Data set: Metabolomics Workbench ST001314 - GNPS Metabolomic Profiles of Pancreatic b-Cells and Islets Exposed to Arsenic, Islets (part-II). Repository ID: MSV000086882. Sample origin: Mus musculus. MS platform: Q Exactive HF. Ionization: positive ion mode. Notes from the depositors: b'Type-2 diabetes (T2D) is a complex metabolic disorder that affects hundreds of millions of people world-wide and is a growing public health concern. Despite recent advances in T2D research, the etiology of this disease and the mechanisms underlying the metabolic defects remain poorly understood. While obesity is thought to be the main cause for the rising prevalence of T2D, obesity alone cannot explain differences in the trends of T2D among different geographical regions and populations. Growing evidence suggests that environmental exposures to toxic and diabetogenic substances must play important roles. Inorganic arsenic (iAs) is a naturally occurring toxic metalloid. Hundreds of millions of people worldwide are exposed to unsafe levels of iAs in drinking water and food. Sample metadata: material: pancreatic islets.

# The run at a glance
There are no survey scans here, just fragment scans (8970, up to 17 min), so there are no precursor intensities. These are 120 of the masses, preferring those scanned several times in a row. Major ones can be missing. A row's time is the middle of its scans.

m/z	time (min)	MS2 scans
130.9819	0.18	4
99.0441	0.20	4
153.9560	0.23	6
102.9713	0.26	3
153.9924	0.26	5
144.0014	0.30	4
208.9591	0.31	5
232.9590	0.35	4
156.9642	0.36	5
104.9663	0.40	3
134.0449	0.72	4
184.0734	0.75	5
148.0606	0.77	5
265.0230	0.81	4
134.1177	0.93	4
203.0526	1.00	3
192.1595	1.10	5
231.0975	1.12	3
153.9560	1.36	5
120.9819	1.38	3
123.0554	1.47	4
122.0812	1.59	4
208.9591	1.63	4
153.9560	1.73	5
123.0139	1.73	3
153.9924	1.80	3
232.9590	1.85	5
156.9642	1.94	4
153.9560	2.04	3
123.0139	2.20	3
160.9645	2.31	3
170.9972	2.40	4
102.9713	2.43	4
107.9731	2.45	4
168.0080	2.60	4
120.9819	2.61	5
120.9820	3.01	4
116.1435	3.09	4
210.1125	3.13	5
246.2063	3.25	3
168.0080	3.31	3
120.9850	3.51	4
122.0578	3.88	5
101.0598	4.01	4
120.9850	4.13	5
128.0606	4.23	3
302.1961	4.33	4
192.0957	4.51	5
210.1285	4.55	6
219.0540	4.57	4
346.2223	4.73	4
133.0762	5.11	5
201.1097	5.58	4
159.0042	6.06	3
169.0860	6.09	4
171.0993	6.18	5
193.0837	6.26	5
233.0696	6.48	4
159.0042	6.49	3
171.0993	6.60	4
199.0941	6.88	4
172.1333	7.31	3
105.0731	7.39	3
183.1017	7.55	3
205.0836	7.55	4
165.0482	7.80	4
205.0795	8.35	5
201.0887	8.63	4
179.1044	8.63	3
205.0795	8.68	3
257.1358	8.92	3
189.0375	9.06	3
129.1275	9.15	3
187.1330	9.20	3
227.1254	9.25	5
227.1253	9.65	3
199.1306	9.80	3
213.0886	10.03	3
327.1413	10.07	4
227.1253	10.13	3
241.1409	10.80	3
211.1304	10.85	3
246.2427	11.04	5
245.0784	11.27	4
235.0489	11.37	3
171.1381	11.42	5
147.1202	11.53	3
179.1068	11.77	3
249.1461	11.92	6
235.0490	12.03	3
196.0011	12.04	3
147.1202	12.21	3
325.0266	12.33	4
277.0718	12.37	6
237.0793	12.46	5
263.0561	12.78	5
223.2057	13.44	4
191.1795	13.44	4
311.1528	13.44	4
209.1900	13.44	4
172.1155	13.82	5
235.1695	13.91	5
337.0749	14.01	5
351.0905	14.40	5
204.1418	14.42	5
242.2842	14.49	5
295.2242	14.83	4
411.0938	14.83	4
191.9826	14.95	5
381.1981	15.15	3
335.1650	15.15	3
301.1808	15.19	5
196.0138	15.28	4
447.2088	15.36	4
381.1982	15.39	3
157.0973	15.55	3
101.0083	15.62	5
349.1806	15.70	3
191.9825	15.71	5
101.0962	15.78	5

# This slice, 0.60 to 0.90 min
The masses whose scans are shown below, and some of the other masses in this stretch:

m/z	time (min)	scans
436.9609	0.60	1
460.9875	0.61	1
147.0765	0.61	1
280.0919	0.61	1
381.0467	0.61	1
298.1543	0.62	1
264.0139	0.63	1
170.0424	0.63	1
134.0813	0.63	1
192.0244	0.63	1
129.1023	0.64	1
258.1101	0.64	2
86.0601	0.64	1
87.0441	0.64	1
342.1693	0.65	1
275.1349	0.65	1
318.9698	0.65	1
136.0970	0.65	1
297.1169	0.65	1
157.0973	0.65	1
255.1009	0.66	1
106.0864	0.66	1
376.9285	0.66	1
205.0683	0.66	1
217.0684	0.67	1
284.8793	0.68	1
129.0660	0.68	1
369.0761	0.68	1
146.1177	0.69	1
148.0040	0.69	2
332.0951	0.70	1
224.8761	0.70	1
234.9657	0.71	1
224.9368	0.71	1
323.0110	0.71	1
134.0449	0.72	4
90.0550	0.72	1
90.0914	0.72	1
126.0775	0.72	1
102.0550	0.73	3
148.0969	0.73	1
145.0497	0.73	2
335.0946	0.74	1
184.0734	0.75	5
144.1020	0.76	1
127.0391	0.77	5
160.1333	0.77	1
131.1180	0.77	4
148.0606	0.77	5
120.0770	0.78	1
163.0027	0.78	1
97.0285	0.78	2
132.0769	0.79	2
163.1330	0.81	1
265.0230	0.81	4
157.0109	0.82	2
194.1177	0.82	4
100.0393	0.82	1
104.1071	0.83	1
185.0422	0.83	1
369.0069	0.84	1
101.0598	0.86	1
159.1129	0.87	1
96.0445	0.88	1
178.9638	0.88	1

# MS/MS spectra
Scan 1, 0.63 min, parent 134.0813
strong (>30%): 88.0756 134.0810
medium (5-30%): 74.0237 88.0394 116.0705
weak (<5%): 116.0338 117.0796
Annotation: Ion C5H12NO3+, likely [M+H]+ of C5H11NO3; structure open. Confidence 0.98. Likely class: Carboxylic acids and derivatives.
Chance of each structure for C5H11NO3 [M+H]+: 2-amino-4-hydroxypentanoic acid, CC(O)CC(N)C(=O)O, p=0.14 | CCC(O)C(N)C(=O)O, p=0.04 | 2-Amino-4-hydroxy-3-methylbutanoic acid, CC(CO)C(N)C(=O)O, p=0.04 | NC(CCCO)C(=O)O, p=0.04 | other, p=0.74
Peak assignments: 74.0237 C2H4NO2+ (C3H8O lost) | 88.0394 C3H6NO2+ (C2H6O lost) | 88.0756 C4H10NO+ (CH2O2 lost) | 116.0705 C5H10NO2+ (H2O lost) | 134.0810 C5H12NO3+ precursor

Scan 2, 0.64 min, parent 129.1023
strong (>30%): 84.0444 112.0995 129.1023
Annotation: Ion C6H13N2O+, likely [M+H]+ of C6H12N2O; structure open. Confidence 0.73.
Peak assignments: 84.0444 C4H6NO+ (C2H7N lost) | 129.1023 C6H13N2O+ precursor

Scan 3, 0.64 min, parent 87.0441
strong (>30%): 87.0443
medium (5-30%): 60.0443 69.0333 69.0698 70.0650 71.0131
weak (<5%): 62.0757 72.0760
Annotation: Losses from the precursor: H2O to 69.0333. Formula: undetermined. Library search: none.

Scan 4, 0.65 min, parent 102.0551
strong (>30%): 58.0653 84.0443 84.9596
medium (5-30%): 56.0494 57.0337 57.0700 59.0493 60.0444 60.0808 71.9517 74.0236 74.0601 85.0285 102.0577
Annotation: Composition C4H8NO2+; not identified further. May be an in-source fragment. Confidence 0.99.
Peak assignments: 56.0494 C3H6N+ (CH2O2 lost) | 57.0337 C3H5O+ (CH3NO lost) | 58.0653 C3H8N+ (CO2 lost) | 59.0493 C3H7O+ (HNCO lost) | 60.0444 C2H6NO+ (C2H2O lost) | 74.0236 C2H4NO2+ (C2H4 lost) | 74.0601 C3H8NO+ (CO lost) | 84.0443 C4H6NO+ (H2O lost) | 85.0285 C4H5O2+ (NH3 lost)

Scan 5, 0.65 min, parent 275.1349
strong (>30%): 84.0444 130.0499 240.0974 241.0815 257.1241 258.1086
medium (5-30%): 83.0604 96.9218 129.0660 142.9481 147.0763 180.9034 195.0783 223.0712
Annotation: Ion C10H19N4O5+, likely [M+H]+ of C10H18N4O5; structure open. Confidence 0.96. Likely class: Carboxylic acids and derivatives.
Chance of each structure for C10H18N4O5 [M+H]+: H-Gln-Gln-OH, NC(=O)CCC(N)C(=O)NC(CCC(N)=O)C(=O)O, p=0.17 | Glutaminyl-Gamma-glutamate, NC(=O)CCC(N)C(=O)NC(=O)CCC(N)C(=O)O, p=0.03 | other, p=0.80
Peak assignments: 83.0604 C4H7N2+ (C6H12N2O5 lost) | 84.0444 C4H6NO+ (C6H13N3O4 lost) | 129.0660 C5H9N2O2+ (C5H10N2O3 lost) | 130.0499 C5H8NO3+ (C5H11N3O2 lost) | 147.0763 C5H11N2O3+ (C5H8N2O2 lost) | 240.0974 C10H14N3O4+ (H2O + NH3 lost) | 257.1241 C10H17N4O4+ (H2O lost) | 258.1086 C10H16N3O5+ (NH3 lost)

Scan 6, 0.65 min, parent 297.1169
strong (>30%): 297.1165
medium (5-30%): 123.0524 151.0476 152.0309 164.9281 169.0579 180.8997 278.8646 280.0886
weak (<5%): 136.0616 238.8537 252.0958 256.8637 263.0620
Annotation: Comes out with scan 5, and the two masses fit one molecule, C10H18N4O5, as [M+H]+ there and [M+Na]+ here. The ion is then C10H18N4NaO5+.

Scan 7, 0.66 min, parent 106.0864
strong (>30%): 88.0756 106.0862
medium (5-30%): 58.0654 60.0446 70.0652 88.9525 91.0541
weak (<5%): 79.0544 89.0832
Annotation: Ion C4H12NO2+, likely [M+H]+ of C4H11NO2; structure open. Confidence 0.90.
Peak assignments: 58.0654 C3H8N+ (CH4O2 lost) | 60.0446 C2H6NO+ (C2H6O lost) | 70.0652 C4H8N+ (2 H2O lost) | 88.0756 C4H10NO+ (H2O lost) | 106.0862 C4H12NO2+ precursor

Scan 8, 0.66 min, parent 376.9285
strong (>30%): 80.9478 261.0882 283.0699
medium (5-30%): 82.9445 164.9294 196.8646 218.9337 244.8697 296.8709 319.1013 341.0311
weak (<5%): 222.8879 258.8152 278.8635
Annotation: Reads as inorganic or metal-containing ion. Confidence 0.80.

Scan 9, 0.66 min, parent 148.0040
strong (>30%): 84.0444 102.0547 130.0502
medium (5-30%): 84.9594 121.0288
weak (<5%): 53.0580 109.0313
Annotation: Best ion formula, uncertain: C2H7NNaO3S+. Another ion of the same compound would help confirm this. Much of the strong signal is not assigned to this ion.

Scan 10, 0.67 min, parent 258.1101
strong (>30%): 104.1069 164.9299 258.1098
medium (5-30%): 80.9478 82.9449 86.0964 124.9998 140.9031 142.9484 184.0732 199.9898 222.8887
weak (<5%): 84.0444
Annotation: Composition C8H21NO6P+; not identified further. Confidence 1.00. Likely class: Glycerophospholipids.
Peak assignments: 86.0964 C5H12N+ (C3H9O6P lost) | 104.1069 C5H14NO+ (C3H7O5P lost) | 124.9998 C2H6O4P+ (C6H15NO2 lost) | 184.0732 C5H15NO4P+ (C3H6O2 lost) | 258.1098 C8H21NO6P+ precursor

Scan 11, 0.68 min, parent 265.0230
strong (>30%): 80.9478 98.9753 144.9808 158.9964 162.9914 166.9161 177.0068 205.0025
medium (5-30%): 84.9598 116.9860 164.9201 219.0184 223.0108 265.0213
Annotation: Reads as calcium adduct ion (CaC7H13O8+). Confidence 0.92.

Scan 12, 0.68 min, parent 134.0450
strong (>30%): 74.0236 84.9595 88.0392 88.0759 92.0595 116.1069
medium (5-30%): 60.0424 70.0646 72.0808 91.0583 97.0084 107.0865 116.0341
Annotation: [M+H]+ of C4H7NO4: Aspartic acid, NC(CC(=O)O)C(=O)O.

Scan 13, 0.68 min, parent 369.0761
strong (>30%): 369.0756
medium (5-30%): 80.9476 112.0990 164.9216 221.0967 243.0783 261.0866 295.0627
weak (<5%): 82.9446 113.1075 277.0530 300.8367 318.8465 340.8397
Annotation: Formula: undetermined. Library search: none.

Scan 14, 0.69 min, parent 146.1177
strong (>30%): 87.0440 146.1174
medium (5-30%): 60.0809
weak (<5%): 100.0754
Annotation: Composition C7H16NO2+; not identified further. Confidence 1.00.
Peak assignments: 60.0809 C3H10N+ (C4H6O2 lost) | 87.0440 C4H7O2+ (C3H9N lost) | 100.0754 C5H10NO+ (C2H6O lost) | 146.1174 C7H16NO2+ precursor

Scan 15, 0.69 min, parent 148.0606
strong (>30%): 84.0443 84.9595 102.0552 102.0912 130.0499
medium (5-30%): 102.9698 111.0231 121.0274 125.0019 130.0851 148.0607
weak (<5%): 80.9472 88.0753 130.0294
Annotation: Likely glutamic acid, NC(CCC(=O)O)C(=O)O (C5H9NO4, [M+H]+). Confidence 0.80. Likely class: Carboxylic acids and derivatives.
Chance of each structure for C5H9NO4 [M+H]+: glutamic acid, NC(CCC(=O)O)C(=O)O, p=0.80 | other, p=0.20
Peak assignments: 84.0443 C4H6NO+ (CH2O2 + H2O lost) | 102.0552 C4H8NO2+ (CH2O2 lost) | 130.0499 C5H8NO3+ (H2O lost) | 148.0607 C5H10NO4+ precursor

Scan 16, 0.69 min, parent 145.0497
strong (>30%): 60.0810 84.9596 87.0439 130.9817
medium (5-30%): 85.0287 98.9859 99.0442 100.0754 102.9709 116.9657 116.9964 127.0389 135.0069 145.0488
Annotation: Best ion formula, uncertain: C6H9O4+.

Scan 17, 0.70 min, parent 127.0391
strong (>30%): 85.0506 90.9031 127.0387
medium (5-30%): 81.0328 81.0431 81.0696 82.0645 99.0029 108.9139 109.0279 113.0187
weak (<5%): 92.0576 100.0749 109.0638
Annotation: Best ion formula, uncertain: C6H7O3+.

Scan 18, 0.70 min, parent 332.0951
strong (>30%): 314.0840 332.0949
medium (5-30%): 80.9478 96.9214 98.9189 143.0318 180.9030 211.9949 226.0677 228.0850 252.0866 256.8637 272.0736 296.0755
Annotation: Ion C11H19NNaO9+, likely [M+Na]+ of C11H19NO9; structure open. Confidence 1.00. Likely class: Organooxygen compounds.
Chance of each structure for C11H19NO9 [M+Na]+: N-acetylneuraminate, CC(=O)NC1C(O)CC(O)(C(=O)O)OC1C(O)C(O)CO, p=0.12 | CC(=O)N(O)C1C(O)CC(O)(C(=O)O)OC1CC(O)CO, p=0.03 | other, p=0.85
Peak assignments: 143.0318 C4H8NaO4+ (C7H11NO5 lost) | 226.0677 C8H13NNaO5+ (C3H6O4 lost) | 228.0850 C8H15NNaO5+ (C3H4O4 lost) | 272.0736 C9H15NNaO7+ (C2H4O2 lost) | 314.0840 C11H17NNaO8+ (H2O lost) | 332.0949 C11H19NNaO9+ precursor

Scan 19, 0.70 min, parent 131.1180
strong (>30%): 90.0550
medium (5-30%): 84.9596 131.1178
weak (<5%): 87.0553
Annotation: Ion C6H15N2O+, likely [M+H]+ of C6H14N2O; structure open. Much of the strong signal is not assigned to this ion.

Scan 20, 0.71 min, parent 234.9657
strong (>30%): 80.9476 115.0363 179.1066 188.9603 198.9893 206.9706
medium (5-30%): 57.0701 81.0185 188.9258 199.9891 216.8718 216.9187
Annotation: Losses from the precursor: CO to 206.9706, HCl to 198.9893, CH2O2 to 188.9603. Formula: undetermined. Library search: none.

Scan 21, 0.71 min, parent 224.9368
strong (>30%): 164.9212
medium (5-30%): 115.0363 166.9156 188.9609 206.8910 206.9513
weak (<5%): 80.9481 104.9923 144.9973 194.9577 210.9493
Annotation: Reads as inorganic or metal-containing ion. Confidence 0.65.

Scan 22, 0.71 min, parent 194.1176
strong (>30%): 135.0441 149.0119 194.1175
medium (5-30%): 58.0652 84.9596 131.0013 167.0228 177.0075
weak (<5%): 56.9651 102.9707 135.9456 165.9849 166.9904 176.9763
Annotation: Composition C11H16NO2+; not identified further. A better scan would help confirm this.

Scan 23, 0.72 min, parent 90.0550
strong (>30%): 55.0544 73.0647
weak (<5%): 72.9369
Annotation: Best ion formula, uncertain: C3H8NO2+. Much of the strong signal is not assigned to this ion.

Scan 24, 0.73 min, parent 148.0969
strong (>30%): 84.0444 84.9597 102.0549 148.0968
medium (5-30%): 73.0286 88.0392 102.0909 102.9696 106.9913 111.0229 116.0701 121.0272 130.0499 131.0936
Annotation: Composition C6H14NO3+; not identified further. Confidence 0.96.
Peak assignments: 73.0286 C3H5O2+ (C3H9NO lost) | 84.0444 C4H6NO+ | 88.0392 C3H6NO2+ (C3H8O lost) | 102.0549 C4H8NO2+ (C2H6O lost) | 102.0909 C5H12NO+ (CH2O2 lost) | 116.0701 C5H10NO2+ (CH4O lost) | 148.0968 C6H14NO3+ precursor

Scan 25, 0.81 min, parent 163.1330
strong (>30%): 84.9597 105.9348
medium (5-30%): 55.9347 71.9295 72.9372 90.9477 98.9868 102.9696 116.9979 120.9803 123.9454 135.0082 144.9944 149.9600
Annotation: Reads as inorganic or metal-containing ion. Confidence 0.80.

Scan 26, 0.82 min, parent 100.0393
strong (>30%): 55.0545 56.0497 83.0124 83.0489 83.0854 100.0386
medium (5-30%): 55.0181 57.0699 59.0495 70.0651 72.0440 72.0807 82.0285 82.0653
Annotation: Ion C4H6NO2+, likely [M+H]+ of C4H5NO2; structure open.

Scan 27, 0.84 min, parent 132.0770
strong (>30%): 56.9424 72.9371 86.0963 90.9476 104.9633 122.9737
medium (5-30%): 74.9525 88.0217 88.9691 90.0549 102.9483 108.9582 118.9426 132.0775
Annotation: Composition C4H10N3O2+; not identified further. Much of the strong signal is not assigned to this ion.

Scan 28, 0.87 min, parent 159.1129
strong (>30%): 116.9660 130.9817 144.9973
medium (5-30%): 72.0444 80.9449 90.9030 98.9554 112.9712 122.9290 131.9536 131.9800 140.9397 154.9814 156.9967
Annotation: Best ion formula, uncertain: C7H15N2O2+. The call may need more than this one scan. Much of the strong signal is not assigned to this ion.

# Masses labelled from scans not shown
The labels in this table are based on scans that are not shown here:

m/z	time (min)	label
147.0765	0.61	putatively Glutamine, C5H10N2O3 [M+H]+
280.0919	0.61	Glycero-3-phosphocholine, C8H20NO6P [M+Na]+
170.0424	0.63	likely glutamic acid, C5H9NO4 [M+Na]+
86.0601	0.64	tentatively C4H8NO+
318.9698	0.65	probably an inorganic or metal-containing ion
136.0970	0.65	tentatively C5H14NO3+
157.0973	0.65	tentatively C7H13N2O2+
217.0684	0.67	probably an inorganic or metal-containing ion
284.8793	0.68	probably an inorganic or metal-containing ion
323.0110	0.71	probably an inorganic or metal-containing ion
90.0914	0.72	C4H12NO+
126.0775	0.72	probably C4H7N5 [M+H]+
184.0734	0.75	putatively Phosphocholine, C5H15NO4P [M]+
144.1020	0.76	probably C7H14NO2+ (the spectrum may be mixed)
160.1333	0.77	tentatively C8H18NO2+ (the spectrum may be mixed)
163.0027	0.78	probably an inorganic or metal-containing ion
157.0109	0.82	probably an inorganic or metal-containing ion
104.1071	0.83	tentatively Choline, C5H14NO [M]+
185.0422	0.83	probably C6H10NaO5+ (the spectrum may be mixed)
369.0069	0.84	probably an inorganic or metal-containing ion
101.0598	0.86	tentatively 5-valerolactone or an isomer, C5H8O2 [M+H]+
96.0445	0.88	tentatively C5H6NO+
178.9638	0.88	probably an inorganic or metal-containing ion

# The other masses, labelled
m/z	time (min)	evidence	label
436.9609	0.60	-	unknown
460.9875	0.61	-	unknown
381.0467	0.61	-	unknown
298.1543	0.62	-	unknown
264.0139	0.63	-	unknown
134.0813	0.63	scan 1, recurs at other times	probably C5H11NO3 [M+H]+ (perhaps background, or a peak's tail)
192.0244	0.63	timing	probably [M+2Na-H]+ of the molecule that gives 170.0424 (likely glutamic acid)
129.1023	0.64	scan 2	probably C6H12N2O [M+H]+
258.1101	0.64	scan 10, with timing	probably [M+H]+ of the molecule that gives 280.0919 (Glycero-3-phosphocholine)
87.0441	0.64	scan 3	unknown
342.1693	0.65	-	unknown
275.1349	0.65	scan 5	probably C10H18N4O5 [M+H]+
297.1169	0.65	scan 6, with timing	probably [M+Na]+ of the molecule that gives 275.1349 (C10H18N4O5)
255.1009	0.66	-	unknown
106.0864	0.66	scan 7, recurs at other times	probably C4H11NO2 [M+H]+ (perhaps background, or a peak's tail)
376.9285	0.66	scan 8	probably an inorganic or metal-containing ion
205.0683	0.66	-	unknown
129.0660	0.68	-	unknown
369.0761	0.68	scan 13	unknown
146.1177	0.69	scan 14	C7H16NO2+
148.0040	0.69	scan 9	tentatively C2H7NNaO3S+ (the spectrum may be mixed)
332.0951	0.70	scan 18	probably C11H19NO9 [M+Na]+
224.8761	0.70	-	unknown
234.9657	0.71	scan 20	unknown
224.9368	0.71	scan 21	probably an inorganic or metal-containing ion
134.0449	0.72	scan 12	likely Aspartic acid, C4H7NO4 [M+H]+
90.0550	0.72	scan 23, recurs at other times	tentatively C3H8NO2+ (the spectrum may be mixed) (perhaps background, or a peak's tail)
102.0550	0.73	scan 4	C4H8NO2+
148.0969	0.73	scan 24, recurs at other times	C6H14NO3+ (perhaps background, or a peak's tail)
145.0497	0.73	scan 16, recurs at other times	tentatively C6H9O4+ (perhaps background, or a peak's tail)
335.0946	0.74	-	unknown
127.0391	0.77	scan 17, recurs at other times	tentatively C6H7O3+ (perhaps background, or a peak's tail)
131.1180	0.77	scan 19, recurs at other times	probably C6H14N2O [M+H]+ (the spectrum may be mixed) (perhaps background, or a peak's tail)
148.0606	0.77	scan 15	likely glutamic acid, C5H9NO4 [M+H]+
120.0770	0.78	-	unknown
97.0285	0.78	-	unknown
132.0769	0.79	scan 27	probably C4H10N3O2+ (the spectrum may be mixed)
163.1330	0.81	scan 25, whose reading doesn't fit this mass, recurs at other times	unknown (perhaps background, or a peak's tail)
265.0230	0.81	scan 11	probably a calcium adduct ion
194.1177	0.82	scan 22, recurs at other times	probably C11H16NO2+ (perhaps background, or a peak's tail)
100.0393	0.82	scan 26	probably C4H5NO2 [M+H]+
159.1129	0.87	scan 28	tentatively C7H15N2O2+ (the spectrum may be mixed)

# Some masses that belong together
- At 0.61 min, 2 masses probably come from one molecule, Glycero-3-phosphocholine (C8H20NO6P): 280.0919 [M+Na]+ and 258.1101 [M+H]+.
- At 0.63 min, 2 masses probably come from one molecule, likely glutamic acid (C5H9NO4): 170.0424 [M+Na]+ and 192.0244 [M+2Na-H]+.
- At 0.65 min, 2 masses probably come from one molecule, C10H18N4O5: 275.1349 [M+H]+ and 297.1169 [M+Na]+.